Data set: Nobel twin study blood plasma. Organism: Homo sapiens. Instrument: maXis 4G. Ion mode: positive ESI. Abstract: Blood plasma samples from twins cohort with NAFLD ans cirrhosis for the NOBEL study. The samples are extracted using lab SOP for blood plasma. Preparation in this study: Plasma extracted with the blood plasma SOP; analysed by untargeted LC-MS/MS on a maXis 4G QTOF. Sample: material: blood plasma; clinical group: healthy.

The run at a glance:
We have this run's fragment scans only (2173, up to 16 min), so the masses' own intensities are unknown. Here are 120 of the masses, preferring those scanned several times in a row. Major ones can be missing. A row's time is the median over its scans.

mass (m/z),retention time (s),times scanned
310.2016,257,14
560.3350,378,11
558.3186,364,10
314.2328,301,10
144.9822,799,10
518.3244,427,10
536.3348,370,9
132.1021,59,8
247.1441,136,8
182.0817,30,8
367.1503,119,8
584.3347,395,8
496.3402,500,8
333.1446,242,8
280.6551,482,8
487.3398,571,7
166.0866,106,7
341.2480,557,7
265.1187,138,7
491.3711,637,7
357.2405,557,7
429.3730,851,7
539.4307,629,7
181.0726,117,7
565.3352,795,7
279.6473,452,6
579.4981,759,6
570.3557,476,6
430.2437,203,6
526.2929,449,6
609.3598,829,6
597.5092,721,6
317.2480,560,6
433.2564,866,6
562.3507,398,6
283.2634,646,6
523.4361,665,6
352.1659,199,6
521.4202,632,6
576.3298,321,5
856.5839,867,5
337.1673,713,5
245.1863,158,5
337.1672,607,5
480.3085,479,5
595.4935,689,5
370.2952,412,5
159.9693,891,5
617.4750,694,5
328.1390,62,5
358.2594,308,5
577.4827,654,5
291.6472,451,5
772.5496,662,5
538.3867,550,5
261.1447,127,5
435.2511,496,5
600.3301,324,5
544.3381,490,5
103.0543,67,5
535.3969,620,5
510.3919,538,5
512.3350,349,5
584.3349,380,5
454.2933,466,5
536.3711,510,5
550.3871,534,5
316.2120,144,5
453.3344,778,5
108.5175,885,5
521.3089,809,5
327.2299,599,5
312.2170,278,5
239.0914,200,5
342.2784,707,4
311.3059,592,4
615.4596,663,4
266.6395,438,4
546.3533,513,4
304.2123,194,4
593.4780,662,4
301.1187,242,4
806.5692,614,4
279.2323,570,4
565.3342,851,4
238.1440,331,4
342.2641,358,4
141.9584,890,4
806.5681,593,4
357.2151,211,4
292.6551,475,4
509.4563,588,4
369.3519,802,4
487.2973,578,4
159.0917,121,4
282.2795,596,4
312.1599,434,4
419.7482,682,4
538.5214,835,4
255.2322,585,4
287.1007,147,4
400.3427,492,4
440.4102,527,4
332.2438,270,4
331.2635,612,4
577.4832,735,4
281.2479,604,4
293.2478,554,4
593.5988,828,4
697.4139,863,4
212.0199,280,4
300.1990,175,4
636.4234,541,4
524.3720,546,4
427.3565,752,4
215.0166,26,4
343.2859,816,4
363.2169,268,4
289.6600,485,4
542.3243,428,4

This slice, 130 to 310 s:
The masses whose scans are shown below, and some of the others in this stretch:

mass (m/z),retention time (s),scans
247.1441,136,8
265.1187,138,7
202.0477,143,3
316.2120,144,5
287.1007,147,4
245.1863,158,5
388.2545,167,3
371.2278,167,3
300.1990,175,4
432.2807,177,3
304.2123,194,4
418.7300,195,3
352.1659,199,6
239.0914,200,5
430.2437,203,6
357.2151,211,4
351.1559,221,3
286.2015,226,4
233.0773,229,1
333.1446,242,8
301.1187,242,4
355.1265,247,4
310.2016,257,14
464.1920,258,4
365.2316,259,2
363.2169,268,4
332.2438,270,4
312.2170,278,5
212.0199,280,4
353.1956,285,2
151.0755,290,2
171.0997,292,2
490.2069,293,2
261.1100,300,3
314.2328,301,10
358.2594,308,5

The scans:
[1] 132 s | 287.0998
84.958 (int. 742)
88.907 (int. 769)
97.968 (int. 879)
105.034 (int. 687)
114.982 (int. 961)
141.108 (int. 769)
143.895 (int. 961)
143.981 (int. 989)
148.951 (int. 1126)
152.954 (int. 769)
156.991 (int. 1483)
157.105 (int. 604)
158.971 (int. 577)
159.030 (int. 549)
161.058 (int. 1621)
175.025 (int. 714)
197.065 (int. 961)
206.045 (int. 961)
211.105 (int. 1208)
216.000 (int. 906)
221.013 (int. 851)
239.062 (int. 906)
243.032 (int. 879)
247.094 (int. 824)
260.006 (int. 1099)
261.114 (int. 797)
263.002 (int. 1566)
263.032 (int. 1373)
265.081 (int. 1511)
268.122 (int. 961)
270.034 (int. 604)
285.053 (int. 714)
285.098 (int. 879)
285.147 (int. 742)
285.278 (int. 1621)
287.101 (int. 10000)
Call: Tentative composition C13H16N2NaO4+. This scan alone may not settle the call.

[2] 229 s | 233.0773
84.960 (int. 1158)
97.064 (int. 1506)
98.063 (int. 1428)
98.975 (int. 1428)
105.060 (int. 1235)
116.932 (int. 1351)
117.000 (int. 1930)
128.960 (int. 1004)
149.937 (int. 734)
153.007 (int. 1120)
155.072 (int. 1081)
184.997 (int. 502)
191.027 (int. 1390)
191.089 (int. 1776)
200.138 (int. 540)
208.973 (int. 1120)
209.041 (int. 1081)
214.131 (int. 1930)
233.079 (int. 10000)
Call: Tentative composition C11H14NaO4+. This ion alone may not settle the call. Much of the strong signal is not assigned to this ion.

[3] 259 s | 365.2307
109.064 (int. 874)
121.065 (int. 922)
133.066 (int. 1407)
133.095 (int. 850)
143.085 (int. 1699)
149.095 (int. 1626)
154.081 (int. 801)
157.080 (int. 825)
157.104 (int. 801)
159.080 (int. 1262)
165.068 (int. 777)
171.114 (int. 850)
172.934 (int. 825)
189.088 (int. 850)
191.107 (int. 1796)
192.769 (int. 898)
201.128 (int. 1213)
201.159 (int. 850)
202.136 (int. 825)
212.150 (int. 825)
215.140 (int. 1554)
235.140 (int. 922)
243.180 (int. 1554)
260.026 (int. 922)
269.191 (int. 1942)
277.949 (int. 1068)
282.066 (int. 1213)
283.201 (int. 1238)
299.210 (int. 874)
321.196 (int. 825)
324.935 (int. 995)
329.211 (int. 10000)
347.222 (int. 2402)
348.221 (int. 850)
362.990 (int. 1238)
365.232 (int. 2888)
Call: [M+H]+ of C21H32O5; best candidate, uncertain: Tetrahydrocortisone, CC12CCC(O)CC1CCC1C2C(=O)CC2(C)C1CCC2(O)C(=O)CO. This scan alone may not settle the call. (p = 0.51).
Peak assignments:
m/z 109.064 C7H9O+
m/z 121.065 C8H9O+
m/z 133.066 C9H9O+
m/z 143.085 C11H11+
m/z 149.095 C10H13O+
m/z 159.080 C11H11O+
m/z 191.107 C12H15O2+ (loss of C9H18O3)
m/z 201.128 C14H17O+ (loss of C7H16O4)
m/z 269.191 C19H25O+
m/z 329.211 C21H29O3+ (loss of 2 H2O)
m/z 347.222 C21H31O4+ (loss of H2O)
m/z 365.232 C21H33O5+ precursor
Ranked candidates for C21H32O5 [M+H]+:
Tetrahydrocortisone, CC12CCC(O)CC1CCC1C2C(=O)CC2(C)C1CCC2(O)C(=O)CO (51%)
Tetrahydroaldosterone, CC12CCC(O)CC1CCC1C2C2CC3(C(O)O2)C(C(=O)CO)CCC13 (8%)
other (41%)

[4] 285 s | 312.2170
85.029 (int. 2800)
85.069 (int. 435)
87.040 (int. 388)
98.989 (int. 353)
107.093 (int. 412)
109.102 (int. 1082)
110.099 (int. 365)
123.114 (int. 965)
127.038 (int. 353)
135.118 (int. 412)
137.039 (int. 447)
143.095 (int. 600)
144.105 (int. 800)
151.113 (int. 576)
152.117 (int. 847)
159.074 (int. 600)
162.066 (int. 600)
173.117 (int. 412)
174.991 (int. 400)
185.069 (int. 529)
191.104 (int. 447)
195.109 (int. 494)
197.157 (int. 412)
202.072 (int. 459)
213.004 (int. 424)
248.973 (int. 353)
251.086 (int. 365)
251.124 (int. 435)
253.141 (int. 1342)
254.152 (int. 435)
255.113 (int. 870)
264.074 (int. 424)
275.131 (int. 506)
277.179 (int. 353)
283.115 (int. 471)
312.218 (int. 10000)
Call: Ion C17H30NO4+, likely [M+H]+ of C17H29NO4; structure open.

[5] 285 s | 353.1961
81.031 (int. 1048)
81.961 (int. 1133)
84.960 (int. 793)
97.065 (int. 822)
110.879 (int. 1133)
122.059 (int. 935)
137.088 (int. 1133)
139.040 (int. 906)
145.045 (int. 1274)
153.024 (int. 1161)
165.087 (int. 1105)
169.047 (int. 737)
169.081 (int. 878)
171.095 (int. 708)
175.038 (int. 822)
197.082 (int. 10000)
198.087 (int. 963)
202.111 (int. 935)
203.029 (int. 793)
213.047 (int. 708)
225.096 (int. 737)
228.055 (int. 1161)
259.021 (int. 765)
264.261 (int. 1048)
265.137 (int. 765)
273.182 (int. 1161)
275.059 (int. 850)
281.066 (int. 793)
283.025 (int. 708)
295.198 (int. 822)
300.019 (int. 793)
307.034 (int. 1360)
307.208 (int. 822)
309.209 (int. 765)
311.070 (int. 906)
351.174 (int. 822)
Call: Tentative composition C19H29O6+. This scan alone may not settle the call. Much of the strong signal is not assigned to this ion.

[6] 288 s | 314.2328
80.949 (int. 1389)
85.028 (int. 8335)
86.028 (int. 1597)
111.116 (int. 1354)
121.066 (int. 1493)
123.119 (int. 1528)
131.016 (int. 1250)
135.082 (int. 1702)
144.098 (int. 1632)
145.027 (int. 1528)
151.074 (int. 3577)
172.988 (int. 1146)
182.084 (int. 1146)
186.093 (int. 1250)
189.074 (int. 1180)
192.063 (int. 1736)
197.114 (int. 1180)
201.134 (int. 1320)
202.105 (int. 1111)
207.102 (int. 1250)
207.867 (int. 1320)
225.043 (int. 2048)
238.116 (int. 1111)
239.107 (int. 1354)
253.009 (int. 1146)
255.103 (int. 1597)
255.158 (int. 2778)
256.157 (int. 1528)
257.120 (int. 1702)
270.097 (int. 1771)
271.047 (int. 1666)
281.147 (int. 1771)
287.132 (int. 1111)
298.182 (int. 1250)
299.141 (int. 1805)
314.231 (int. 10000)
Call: Tentative composition C17H32NO4+. Much of the strong signal is not assigned to this ion.

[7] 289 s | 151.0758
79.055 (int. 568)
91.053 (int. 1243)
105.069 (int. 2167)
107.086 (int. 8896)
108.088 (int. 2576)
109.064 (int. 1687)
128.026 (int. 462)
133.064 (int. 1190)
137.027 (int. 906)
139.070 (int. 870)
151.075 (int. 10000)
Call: [M+H]+ of C9H10O2; best candidate, uncertain: Hydrocinnamic acid, O=C(O)CCc1ccccc1. This scan alone may not settle the call. (p = 0.52).
Peak assignments:
m/z 105.069 C8H9+ (loss of CH2O2)
m/z 107.086 C8H11+ (loss of CO2)
m/z 151.075 C9H11O2+ precursor
Ranked candidates for C9H10O2 [M+H]+:
Hydrocinnamic acid, O=C(O)CCc1ccccc1 (52%)
3,5-dimethylbenzoic acid, Cc1cc(C)cc(C(=O)O)c1 (4%)
other (44%)

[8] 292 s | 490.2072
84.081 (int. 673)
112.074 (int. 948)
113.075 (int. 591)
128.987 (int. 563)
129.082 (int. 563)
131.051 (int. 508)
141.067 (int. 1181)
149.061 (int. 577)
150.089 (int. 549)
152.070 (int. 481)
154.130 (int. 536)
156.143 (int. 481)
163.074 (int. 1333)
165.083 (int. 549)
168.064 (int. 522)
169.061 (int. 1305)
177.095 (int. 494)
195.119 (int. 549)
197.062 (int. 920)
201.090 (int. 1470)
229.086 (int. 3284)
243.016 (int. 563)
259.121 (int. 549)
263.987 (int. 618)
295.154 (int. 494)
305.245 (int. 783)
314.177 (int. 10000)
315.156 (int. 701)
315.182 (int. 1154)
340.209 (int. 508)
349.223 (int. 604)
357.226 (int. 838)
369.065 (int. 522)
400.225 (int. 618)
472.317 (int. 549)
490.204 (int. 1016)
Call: Tentative composition C25H32NO9+. This scan alone may not settle the call.

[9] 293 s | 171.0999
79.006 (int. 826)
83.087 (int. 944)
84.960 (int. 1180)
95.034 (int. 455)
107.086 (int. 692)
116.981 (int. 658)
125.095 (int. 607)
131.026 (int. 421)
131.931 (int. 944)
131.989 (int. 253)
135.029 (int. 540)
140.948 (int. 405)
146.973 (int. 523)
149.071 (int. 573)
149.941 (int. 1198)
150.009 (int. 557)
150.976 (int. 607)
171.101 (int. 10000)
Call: Neutral losses: CH2O2 to 125.095. Low-mass fragments fit 107.086 C8H11+.

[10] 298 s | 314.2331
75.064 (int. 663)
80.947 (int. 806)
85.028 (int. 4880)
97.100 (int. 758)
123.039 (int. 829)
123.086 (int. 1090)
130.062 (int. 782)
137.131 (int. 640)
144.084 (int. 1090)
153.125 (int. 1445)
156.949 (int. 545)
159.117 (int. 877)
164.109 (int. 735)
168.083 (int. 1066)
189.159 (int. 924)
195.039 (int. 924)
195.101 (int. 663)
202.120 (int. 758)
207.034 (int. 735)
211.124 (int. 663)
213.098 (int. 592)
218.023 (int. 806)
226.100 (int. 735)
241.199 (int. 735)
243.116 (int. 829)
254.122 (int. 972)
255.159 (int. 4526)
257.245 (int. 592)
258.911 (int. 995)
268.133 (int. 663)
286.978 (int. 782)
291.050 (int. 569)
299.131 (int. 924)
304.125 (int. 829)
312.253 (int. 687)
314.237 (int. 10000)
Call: Neutral losses: C3H9N to 255.159. Low-mass fragments fit 85.028 C4H5O2+. Formula candidates: C17H32NO4+ 0.13.

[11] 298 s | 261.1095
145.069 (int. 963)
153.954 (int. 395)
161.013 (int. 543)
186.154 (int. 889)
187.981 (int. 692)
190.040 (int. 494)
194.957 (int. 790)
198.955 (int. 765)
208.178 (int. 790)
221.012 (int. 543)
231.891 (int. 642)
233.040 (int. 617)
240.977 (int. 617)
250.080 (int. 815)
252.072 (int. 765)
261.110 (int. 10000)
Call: Tentative composition C13H18NaO4+. This scan alone may not settle the call.

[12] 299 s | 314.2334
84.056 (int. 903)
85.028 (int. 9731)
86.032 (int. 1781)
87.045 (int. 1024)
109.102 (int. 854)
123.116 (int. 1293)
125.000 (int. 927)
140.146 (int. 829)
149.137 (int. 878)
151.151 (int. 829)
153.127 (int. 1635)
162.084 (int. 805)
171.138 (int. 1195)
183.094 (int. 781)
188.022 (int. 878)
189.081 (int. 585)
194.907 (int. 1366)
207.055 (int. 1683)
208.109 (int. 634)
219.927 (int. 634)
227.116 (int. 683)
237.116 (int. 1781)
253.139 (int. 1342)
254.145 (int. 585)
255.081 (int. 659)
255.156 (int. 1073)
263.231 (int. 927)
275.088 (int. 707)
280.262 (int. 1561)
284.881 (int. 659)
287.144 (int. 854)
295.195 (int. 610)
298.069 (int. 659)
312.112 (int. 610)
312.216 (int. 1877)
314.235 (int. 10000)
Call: Low-mass fragments fit 171.138 C10H19O2+, 123.116 C9H15+, 85.028 C4H5O2+, 84.056 C3H6N3+. Formula candidates: C17H32NO4+ 0.34.

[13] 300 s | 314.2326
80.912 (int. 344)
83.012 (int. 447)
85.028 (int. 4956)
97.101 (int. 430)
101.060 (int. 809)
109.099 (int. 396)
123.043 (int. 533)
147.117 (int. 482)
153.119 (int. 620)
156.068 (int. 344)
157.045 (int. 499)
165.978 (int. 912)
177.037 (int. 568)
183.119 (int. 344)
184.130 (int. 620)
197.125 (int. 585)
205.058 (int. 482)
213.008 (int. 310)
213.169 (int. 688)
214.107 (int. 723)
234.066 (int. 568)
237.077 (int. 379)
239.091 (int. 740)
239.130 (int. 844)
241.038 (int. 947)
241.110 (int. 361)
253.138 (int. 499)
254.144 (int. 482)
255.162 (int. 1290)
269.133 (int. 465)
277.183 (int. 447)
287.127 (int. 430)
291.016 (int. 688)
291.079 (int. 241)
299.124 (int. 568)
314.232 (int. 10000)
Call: Tentative composition C17H32NO4+.

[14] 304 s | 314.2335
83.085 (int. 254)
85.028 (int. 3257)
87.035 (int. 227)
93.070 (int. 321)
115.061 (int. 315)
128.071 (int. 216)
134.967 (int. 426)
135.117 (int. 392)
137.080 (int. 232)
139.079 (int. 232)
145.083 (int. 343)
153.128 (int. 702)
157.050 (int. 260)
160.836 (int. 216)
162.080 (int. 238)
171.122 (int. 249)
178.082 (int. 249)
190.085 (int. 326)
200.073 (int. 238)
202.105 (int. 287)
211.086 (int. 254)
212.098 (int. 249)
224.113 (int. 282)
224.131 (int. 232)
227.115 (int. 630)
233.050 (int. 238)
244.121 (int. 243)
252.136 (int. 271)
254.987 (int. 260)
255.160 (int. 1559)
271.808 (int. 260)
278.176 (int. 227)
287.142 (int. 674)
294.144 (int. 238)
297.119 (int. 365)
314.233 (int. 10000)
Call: Tentative composition C17H32NO4+. (p = 0.80).
Peak assignments:
m/z 85.028 C4H5O2+
m/z 93.070 C7H9+
m/z 128.071 C6H10NO2+ (loss of C11H22O2)
m/z 135.117 C10H15+ (loss of C7H17NO4)
m/z 137.080 C5H13O4+ (loss of C12H19N)
m/z 153.128 C10H17O+ (loss of C7H15NO3)
m/z 157.050 C7H9O4+ (loss of C10H23N)
m/z 314.233 C17H32NO4+ precursor

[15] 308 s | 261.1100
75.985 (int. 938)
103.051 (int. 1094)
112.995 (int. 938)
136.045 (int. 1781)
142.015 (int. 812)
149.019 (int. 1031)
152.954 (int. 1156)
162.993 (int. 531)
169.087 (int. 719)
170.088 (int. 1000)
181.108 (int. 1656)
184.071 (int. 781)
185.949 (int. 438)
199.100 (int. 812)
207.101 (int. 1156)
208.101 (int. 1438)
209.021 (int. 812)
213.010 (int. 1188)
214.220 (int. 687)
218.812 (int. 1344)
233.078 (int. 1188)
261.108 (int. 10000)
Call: Neutral losses: C2H4 to 233.078. Low-mass fragments fit 169.087 C9H13O3+, 103.051 C3H7N2O2+.

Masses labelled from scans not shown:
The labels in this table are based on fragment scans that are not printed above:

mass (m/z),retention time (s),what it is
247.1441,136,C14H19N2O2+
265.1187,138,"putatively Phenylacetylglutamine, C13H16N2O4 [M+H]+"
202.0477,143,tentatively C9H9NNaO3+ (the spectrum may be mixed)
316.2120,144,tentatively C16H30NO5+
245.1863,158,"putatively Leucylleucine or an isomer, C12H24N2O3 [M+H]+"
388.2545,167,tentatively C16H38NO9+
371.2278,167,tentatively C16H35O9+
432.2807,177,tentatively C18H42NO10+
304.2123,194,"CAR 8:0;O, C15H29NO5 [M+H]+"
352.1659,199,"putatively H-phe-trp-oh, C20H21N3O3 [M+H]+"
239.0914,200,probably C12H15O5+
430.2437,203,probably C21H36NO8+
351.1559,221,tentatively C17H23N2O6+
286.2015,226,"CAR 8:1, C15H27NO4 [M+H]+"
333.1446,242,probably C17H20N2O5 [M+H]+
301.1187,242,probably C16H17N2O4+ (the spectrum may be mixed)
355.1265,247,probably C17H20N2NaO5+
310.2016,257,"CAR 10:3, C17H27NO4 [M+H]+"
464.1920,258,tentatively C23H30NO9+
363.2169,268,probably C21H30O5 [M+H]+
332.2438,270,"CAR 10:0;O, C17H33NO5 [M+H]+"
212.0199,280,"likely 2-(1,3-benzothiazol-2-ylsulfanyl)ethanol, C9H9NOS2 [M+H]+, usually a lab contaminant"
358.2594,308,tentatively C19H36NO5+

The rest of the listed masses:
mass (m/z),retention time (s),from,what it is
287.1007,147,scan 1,tentatively C13H16N2NaO4+
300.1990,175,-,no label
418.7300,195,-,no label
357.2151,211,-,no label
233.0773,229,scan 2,tentatively C11H14NaO4+ (the spectrum may be mixed)
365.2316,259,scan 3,"tentatively Tetrahydrocortisone, C21H32O5 [M+H]+"
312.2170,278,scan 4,probably C17H29NO4 [M+H]+
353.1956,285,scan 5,tentatively C19H29O6+ (the spectrum may be mixed)
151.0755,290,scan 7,"tentatively Hydrocinnamic acid, C9H10O2 [M+H]+"
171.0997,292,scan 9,no label
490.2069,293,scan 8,tentatively C25H32NO9+
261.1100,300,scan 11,tentatively C13H18NaO4+
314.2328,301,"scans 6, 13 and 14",tentatively C17H32NO4+ (the spectrum may be mixed)